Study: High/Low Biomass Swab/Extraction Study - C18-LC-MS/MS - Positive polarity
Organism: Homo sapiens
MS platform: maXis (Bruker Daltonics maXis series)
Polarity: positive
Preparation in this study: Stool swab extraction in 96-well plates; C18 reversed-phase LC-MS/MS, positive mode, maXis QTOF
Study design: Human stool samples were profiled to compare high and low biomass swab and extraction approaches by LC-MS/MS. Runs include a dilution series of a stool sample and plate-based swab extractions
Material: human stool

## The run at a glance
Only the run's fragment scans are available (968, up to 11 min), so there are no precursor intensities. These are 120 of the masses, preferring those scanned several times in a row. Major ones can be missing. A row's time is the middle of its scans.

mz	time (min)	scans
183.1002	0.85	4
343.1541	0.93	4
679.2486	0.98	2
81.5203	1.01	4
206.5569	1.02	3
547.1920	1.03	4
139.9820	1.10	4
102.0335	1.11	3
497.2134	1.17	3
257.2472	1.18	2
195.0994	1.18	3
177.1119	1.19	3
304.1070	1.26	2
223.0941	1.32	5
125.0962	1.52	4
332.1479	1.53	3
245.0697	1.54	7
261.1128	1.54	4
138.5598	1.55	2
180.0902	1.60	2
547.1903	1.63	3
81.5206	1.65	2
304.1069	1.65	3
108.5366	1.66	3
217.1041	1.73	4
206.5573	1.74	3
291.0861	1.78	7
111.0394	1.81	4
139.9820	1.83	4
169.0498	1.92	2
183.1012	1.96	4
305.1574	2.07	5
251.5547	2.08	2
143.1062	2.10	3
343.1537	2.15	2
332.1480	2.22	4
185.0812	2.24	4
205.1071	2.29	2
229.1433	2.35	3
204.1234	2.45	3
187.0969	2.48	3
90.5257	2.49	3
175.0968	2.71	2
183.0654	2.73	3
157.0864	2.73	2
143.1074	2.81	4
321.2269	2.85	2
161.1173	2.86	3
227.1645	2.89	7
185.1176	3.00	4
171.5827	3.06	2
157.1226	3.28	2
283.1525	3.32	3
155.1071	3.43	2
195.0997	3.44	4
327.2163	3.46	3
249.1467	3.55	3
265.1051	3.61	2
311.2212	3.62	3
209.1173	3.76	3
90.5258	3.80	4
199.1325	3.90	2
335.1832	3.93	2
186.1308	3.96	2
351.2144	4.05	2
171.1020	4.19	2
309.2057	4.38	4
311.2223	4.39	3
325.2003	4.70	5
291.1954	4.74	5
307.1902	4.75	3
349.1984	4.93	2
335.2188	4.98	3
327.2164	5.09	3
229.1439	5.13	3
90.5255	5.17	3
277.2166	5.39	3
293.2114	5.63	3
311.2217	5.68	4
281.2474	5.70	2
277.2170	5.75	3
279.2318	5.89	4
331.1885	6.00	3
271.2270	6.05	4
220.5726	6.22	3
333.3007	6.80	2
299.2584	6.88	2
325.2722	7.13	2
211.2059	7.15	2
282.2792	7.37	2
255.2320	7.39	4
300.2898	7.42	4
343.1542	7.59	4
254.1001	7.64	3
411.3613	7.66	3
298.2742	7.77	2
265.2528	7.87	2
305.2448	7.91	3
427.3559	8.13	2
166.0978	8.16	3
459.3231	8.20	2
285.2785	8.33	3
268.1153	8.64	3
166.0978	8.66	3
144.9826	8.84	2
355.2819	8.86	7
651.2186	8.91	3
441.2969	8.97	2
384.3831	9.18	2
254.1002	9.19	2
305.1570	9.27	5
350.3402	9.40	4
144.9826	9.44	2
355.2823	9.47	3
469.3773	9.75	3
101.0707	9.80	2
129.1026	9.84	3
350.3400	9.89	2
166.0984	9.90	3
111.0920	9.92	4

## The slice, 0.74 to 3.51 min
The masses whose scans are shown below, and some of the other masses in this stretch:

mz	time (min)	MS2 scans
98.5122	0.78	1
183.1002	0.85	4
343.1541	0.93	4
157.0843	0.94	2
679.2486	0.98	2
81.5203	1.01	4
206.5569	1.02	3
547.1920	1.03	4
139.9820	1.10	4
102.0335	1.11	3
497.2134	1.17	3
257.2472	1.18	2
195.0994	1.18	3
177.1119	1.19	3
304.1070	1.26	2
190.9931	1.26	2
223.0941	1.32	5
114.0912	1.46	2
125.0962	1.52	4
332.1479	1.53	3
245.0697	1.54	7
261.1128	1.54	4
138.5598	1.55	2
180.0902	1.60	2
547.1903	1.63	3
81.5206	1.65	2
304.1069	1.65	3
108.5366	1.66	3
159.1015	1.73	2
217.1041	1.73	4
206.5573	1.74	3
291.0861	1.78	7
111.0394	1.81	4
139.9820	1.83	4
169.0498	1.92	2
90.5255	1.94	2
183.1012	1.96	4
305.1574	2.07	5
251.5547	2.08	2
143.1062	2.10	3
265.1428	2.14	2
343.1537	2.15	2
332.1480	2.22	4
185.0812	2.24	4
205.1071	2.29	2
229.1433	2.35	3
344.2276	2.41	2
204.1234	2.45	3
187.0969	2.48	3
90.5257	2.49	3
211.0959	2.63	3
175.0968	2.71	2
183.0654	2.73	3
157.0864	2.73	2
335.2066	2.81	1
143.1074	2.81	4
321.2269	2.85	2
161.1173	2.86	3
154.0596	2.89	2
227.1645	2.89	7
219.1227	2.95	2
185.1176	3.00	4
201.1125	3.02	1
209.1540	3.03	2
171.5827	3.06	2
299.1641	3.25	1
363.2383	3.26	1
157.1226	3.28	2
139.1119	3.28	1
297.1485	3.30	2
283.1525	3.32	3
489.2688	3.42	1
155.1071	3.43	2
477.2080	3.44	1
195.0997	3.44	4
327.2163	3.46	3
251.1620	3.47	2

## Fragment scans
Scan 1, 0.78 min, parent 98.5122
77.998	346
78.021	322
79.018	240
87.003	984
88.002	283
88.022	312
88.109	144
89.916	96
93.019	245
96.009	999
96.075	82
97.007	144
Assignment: No formula scored well. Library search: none.

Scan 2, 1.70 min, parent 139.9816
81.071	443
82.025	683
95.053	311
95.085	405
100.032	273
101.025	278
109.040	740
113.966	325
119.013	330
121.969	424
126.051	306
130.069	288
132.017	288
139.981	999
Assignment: No formula scored well. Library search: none.

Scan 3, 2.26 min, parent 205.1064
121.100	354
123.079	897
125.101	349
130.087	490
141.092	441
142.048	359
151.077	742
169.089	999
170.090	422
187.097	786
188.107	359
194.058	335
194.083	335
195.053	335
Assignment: The ion is C9H17O5+. This scan alone may not settle the call. Some main peaks are unassigned, so the spectrum may be mixed.

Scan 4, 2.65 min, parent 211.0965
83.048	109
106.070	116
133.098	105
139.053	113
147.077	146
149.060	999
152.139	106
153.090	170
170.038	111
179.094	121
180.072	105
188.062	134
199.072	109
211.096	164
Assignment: Ion formula probably C11H15O4+.
Assigned peaks:
- 83.048 C5H7O+
- 139.053 C11H7+
- 149.060 C9H9O2+ (loss of C2H6O2)
- 153.090 C9H13O2+ (loss of C2H2O2)
- 211.096 C11H15O4+ (precursor)
Chance of each structure for C11H14O4 [M+H]+:
- 2-(2-Hydroxyethoxy)ethyl benzoate, O=C(OCCOCCO)c1ccccc1 (20%)
- not listed (80%)

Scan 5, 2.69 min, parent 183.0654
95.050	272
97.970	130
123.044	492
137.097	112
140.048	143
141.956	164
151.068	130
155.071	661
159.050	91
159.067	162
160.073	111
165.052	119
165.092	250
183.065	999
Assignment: The ion is C9H11O4+.

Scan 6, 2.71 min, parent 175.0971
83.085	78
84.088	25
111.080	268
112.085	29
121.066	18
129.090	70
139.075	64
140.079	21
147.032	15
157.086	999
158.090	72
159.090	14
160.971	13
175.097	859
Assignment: Neutral formula C8H14O4 ([M+H]+); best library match Suberic acid, SMILES O=C(O)CCCCCCC(=O)O. No standard was run, so an isomer is possible.
Assigned peaks:
- 83.085 C6H11+ (loss of C2H4O4)
- 111.080 C7H11O+ (loss of CH2O2 + H2O)
- 139.075 C8H11O2+ (loss of 2 H2O)
- 157.086 C8H13O3+ (loss of H2O)
- 175.097 C8H15O4+ (precursor)

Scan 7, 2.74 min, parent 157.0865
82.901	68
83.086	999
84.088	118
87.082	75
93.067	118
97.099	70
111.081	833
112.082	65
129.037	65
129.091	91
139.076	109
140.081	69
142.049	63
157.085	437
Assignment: Appears at about the same time as scan 6, and the two masses fit one molecule, C8H14O4, as [M+H]+ there and [M+H-H2O]+ here. The ion is then C8H13O3+.
Assigned peaks:
- 83.086 C6H11+ (loss of C2H2O3)
- 87.082 C5H11O+ (loss of C3H2O2)
- 111.081 C7H11O+ (loss of CH2O2)
- 129.091 C7H13O2+ (loss of CO)
- 139.076 C8H11O2+ (loss of H2O)
- 157.085 C8H13O3+ (precursor)
Chance of each structure for C8H12O3 [M+H]+:
- 3,3,5-trimethyloxane-2,6-dione, CC1CC(C)(C)C(=O)OC1=O (10%)
- not listed (90%)

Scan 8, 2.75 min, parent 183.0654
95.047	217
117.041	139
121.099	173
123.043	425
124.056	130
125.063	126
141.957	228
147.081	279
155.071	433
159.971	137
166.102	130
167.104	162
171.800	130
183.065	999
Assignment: The ion is C9H11O4+. Some main peaks are unassigned, so the spectrum may be mixed.

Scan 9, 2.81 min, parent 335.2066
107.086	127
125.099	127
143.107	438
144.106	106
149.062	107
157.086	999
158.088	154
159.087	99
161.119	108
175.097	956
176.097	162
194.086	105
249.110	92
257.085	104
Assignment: By mass alone: 107.086 C8H11+. No formula scored well. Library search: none.

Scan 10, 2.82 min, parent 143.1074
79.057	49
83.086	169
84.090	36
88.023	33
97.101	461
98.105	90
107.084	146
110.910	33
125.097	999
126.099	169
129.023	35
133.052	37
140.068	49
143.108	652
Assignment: Likely formula C8H14O2 ([M+H]+, ion C8H15O2+). This scan alone may not settle the call.
Assigned peaks:
- 83.086 C6H11+ (loss of C2H4O2)
- 97.101 C7H13+ (loss of CH2O2)
- 107.084 C8H11+ (loss of 2 H2O)
- 125.097 C8H13O+ (loss of H2O)
- 143.108 C8H15O2+ (precursor)
Chance of each structure for C8H14O2 [M+H]+:
- CCCC1CCCC(=O)O1 (26%)
- gamma-Octanolactone, CCCCC1CCC(=O)O1 (4%)
- not listed (70%)

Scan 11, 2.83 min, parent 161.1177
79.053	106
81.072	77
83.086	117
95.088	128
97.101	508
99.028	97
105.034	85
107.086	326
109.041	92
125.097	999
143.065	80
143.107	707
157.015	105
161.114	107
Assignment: Likely formula C8H16O3 ([M+H]+, ion C8H17O3+). This scan alone may not settle the call.
Assigned peaks:
- 79.053 C6H7+
- 83.086 C6H11+ (loss of C2H6O3)
- 97.101 C7H13+ (loss of CH2O2 + H2O)
- 107.086 C8H11+ (loss of 3 H2O)
- 125.097 C8H13O+ (loss of 2 H2O)
- 143.107 C8H15O2+ (loss of H2O)
Chance of each structure for C8H16O3 [M+H]+:
- 3-Hydroxyoctanoic acid, CCCCCC(O)CC(=O)O (23%)
- 8-Hydroxyoctanoic acid, O=C(O)CCCCCCCO (16%)
- 7-Hydroxyoctanoic acid, CC(O)CCCCCC(=O)O (9%)
- not listed (52%)

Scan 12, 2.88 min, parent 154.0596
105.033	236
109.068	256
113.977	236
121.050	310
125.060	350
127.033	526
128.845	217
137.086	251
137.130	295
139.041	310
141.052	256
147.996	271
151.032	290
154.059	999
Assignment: No formula scored well. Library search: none.

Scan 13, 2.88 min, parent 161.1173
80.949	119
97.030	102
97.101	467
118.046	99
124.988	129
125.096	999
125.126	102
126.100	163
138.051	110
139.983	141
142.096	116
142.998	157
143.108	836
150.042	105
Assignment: Likely formula C8H16O3 ([M+H]+, ion C8H17O3+).
Assigned peaks:
- 97.101 C7H13+ (loss of CH2O2 + H2O)
- 125.096 C8H13O+ (loss of 2 H2O)
- 143.108 C8H15O2+ (loss of H2O)
Chance of each structure for C8H16O3 [M+H]+:
- 4-Hydroxyvalproic acid, CCCC(CC(C)O)C(=O)O (9%)
- 3-hydroxy-4,5-dimethylhexanoic acid, CC(C)C(C)C(O)CC(=O)O (7%)
- 4-ethyl-3-hydroxyhexanoic acid, CCC(CC)C(O)CC(=O)O (5%)
- 3,3,4,4-tetramethyloxolane-2,5-diol, CC1(C)C(O)OC(O)C1(C)C (3%)
- not listed (76%)

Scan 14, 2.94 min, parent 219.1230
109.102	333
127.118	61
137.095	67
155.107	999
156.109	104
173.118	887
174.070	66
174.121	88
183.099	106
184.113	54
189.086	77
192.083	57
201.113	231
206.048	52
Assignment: Ion formula probably C10H19O5+. This scan alone may not settle the call.
Assigned peaks:
- 109.102 C8H13+
- 137.095 C9H13O+
- 155.107 C9H15O2+ (loss of CH2O2 + H2O)
- 173.118 C9H17O3+ (loss of CH2O2)
- 201.113 C10H17O4+ (loss of H2O)

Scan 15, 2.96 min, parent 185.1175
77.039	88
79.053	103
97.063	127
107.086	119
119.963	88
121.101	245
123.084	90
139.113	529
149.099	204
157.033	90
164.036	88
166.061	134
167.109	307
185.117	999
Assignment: The ion is C10H17O3+.

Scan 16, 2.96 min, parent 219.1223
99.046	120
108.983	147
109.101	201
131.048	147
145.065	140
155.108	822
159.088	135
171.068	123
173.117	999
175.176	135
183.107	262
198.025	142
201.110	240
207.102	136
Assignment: Ion formula probably C10H19O5+.
Assigned peaks:
- 109.101 C8H13+
- 131.048 C9H7O+
- 155.108 C9H15O2+ (loss of CH2O2 + H2O)
- 173.117 C9H17O3+ (loss of CH2O2)

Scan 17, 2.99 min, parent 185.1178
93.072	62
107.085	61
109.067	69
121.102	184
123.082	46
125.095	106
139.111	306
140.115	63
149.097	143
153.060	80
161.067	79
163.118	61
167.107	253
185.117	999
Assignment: The ion is C10H17O3+.

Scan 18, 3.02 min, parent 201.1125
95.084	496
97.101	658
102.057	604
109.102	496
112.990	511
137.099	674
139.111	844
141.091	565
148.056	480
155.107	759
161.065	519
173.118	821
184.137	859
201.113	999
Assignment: Ion formula probably C10H17O4+. Some main peaks are unassigned, so the spectrum may be mixed.

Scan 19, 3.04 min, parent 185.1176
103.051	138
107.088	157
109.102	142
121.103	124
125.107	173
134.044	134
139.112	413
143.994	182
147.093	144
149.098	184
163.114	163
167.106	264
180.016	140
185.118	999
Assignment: The ion is C10H17O3+. Some main peaks are unassigned, so the spectrum may be mixed.

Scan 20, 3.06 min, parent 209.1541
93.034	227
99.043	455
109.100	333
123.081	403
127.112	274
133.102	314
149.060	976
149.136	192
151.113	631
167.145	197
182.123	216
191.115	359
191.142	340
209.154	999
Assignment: The ion is C13H21O2+.

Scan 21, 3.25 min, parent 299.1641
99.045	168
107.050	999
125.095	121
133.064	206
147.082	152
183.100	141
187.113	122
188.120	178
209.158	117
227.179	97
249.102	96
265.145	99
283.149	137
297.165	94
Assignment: Ion formula probably C19H23O3+.
Assigned peaks:
- 99.045 C5H7O2+
- 107.050 C7H7O+
- 133.064 C9H9O+
- 147.082 C10H11O+
- 183.100 C10H15O3+
- 187.113 C13H15O+
- 227.179 C17H23+ (loss of C2O3)

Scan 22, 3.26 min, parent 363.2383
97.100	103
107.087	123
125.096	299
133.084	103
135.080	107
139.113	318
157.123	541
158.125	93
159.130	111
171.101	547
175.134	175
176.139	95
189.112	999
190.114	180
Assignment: By mass alone: 139.113 C9H15O+, 97.100 C7H13+. No formula scored well. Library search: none.

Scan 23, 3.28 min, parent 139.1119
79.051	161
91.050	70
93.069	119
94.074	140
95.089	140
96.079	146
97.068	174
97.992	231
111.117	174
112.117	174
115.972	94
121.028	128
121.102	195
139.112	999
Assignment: Likely formula C9H14O ([M+H]+, ion C9H15O+).

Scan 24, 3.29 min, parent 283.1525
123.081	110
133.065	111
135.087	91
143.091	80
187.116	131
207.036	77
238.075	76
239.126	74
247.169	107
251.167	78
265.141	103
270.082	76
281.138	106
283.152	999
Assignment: Ion formula probably C15H23O5+. This scan alone may not settle the call.

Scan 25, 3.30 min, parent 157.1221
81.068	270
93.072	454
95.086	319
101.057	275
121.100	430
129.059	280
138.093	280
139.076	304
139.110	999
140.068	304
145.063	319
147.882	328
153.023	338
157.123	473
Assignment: The ion is C9H17O2+. Some main peaks are unassigned, so the spectrum may be mixed.

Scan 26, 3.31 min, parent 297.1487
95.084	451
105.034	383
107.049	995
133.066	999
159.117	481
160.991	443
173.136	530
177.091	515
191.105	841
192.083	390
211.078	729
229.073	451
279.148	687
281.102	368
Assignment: Ion formula probably C19H21O3+. Some main peaks are unassigned, so the spectrum may be mixed.

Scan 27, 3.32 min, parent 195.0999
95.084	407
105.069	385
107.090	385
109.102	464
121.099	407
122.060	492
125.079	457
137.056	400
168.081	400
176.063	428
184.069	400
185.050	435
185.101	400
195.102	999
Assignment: Precursor loses C2H2O3 to 121.099. By mass alone: 109.102 C8H13+. No formula scored well. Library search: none.

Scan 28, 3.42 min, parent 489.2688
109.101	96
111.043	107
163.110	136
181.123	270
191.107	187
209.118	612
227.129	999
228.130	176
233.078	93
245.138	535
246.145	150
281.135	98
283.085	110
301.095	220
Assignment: Ion formula probably C24H41O10+.
Assigned peaks:
- 109.101 C8H13+
- 111.043 C6H7O2+
- 163.110 C11H15O+
- 181.123 C11H17O2+
- 191.107 C12H15O2+
- 209.118 C12H17O3+
- 227.129 C12H19O4+
- 245.138 C12H21O5+
- 301.095 C13H17O8+

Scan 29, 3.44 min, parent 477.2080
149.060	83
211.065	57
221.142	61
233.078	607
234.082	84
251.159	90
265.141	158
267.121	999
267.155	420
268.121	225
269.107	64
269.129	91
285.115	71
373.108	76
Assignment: Ion formula probably C25H33O9+. This scan alone may not settle the call. Some main peaks are unassigned, so the spectrum may be mixed.

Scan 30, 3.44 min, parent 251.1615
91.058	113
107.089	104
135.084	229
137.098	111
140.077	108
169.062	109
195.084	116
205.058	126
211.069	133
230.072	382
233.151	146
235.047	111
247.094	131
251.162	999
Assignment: Precursor loses H2O to 233.151. No formula scored well. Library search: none.

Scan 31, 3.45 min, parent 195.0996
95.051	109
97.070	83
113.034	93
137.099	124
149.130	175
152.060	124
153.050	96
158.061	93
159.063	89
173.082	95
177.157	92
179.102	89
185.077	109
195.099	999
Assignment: The ion is C9H16NaO3+. This ion alone may not settle the call.

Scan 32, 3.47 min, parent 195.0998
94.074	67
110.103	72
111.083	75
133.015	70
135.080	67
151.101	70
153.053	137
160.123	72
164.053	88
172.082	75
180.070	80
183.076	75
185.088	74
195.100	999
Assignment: The ion is C9H16NaO3+. This ion alone may not settle the call.

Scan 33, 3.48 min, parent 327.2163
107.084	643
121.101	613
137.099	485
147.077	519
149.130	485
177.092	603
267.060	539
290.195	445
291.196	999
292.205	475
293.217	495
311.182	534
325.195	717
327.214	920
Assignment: Ion formula probably C18H31O5+. This scan alone may not settle the call. Some main peaks are unassigned, so the spectrum may be mixed.

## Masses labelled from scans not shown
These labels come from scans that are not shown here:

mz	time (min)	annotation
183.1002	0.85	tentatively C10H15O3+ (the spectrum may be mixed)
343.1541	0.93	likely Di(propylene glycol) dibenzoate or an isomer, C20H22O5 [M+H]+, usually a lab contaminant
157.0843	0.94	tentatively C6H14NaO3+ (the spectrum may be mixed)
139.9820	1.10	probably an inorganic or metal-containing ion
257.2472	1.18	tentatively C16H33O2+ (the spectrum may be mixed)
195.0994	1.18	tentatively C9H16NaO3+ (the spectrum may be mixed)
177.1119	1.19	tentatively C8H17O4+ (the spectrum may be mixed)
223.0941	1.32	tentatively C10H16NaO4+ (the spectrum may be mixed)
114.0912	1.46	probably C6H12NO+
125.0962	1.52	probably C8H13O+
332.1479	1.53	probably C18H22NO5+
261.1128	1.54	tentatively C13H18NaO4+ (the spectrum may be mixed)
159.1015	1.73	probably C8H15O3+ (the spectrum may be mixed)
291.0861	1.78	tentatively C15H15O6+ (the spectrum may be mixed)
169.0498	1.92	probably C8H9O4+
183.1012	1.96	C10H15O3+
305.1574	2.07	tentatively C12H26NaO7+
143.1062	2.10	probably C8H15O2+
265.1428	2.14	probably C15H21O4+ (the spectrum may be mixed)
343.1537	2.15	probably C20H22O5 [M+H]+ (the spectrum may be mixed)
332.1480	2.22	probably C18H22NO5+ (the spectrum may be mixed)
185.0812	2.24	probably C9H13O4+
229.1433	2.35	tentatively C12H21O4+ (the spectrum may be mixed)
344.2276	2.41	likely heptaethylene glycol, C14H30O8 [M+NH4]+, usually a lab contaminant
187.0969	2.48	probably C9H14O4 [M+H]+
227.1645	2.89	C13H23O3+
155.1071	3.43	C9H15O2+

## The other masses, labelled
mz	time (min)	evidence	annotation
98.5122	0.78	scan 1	unassigned
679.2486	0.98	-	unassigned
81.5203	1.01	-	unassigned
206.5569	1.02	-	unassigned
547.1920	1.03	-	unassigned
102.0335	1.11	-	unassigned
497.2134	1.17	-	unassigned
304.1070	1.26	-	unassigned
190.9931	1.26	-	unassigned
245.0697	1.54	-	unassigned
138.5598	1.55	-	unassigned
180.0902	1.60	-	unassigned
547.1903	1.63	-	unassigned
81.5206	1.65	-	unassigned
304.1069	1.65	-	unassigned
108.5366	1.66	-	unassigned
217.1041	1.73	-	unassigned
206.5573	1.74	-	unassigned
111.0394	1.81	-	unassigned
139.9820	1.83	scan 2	unassigned
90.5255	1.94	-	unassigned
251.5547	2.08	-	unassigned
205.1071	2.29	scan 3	probably C9H17O5+ (the spectrum may be mixed)
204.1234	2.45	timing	probably [M+NH4]+ of the molecule that gives 187.0969 (C9H14O4)
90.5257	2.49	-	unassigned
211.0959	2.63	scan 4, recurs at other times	tentatively C11H15O4+ (perhaps background, or a peak's tail)
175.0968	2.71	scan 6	putatively Suberic acid, C8H14O4 [M+H]+
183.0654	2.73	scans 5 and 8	probably C9H11O4+
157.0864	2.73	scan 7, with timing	probably [M+H-H2O]+ of the molecule that gives 175.0968 (putatively Suberic acid)
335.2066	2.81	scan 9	unassigned
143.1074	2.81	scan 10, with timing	probably [M+H-H2O]+ of the molecule that gives 161.1173 (C8H16O3)
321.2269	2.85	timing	probably [2M+H]+ of the molecule that gives 161.1173 (C8H16O3)
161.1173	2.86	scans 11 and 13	probably C8H16O3 [M+H]+
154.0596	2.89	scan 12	unassigned
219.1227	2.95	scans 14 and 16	tentatively C10H19O5+
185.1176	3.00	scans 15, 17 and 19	probably C10H17O3+
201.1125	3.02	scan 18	tentatively C10H17O4+ (the spectrum may be mixed)
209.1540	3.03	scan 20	probably C13H21O2+
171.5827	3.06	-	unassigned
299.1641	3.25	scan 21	tentatively C19H23O3+
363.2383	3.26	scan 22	unassigned
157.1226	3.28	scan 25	probably C9H17O2+ (the spectrum may be mixed)
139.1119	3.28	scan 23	probably C9H14O [M+H]+
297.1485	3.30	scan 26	tentatively C19H21O3+ (the spectrum may be mixed)
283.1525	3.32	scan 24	tentatively C15H23O5+
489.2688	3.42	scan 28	tentatively C24H41O10+
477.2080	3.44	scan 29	tentatively C25H33O9+ (the spectrum may be mixed)
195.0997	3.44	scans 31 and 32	probably C9H16NaO3+
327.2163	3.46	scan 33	tentatively C18H31O5+ (the spectrum may be mixed)
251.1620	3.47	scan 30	unassigned

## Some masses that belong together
- At 2.48 min, 2 masses probably come from one molecule, C9H14O4: 187.0969 [M+H]+ and 204.1234 [M+NH4]+.
- At 2.71 min, 2 masses probably come from one molecule, putatively Suberic acid (C8H14O4): 175.0968 [M+H]+ and 157.0864 [M+H-H2O]+.
- At 2.86 min, 3 masses probably come from one molecule, C8H16O3: 161.1173 [M+H]+, 143.1074 [M+H-H2O]+ and 321.2269 [2M+H]+.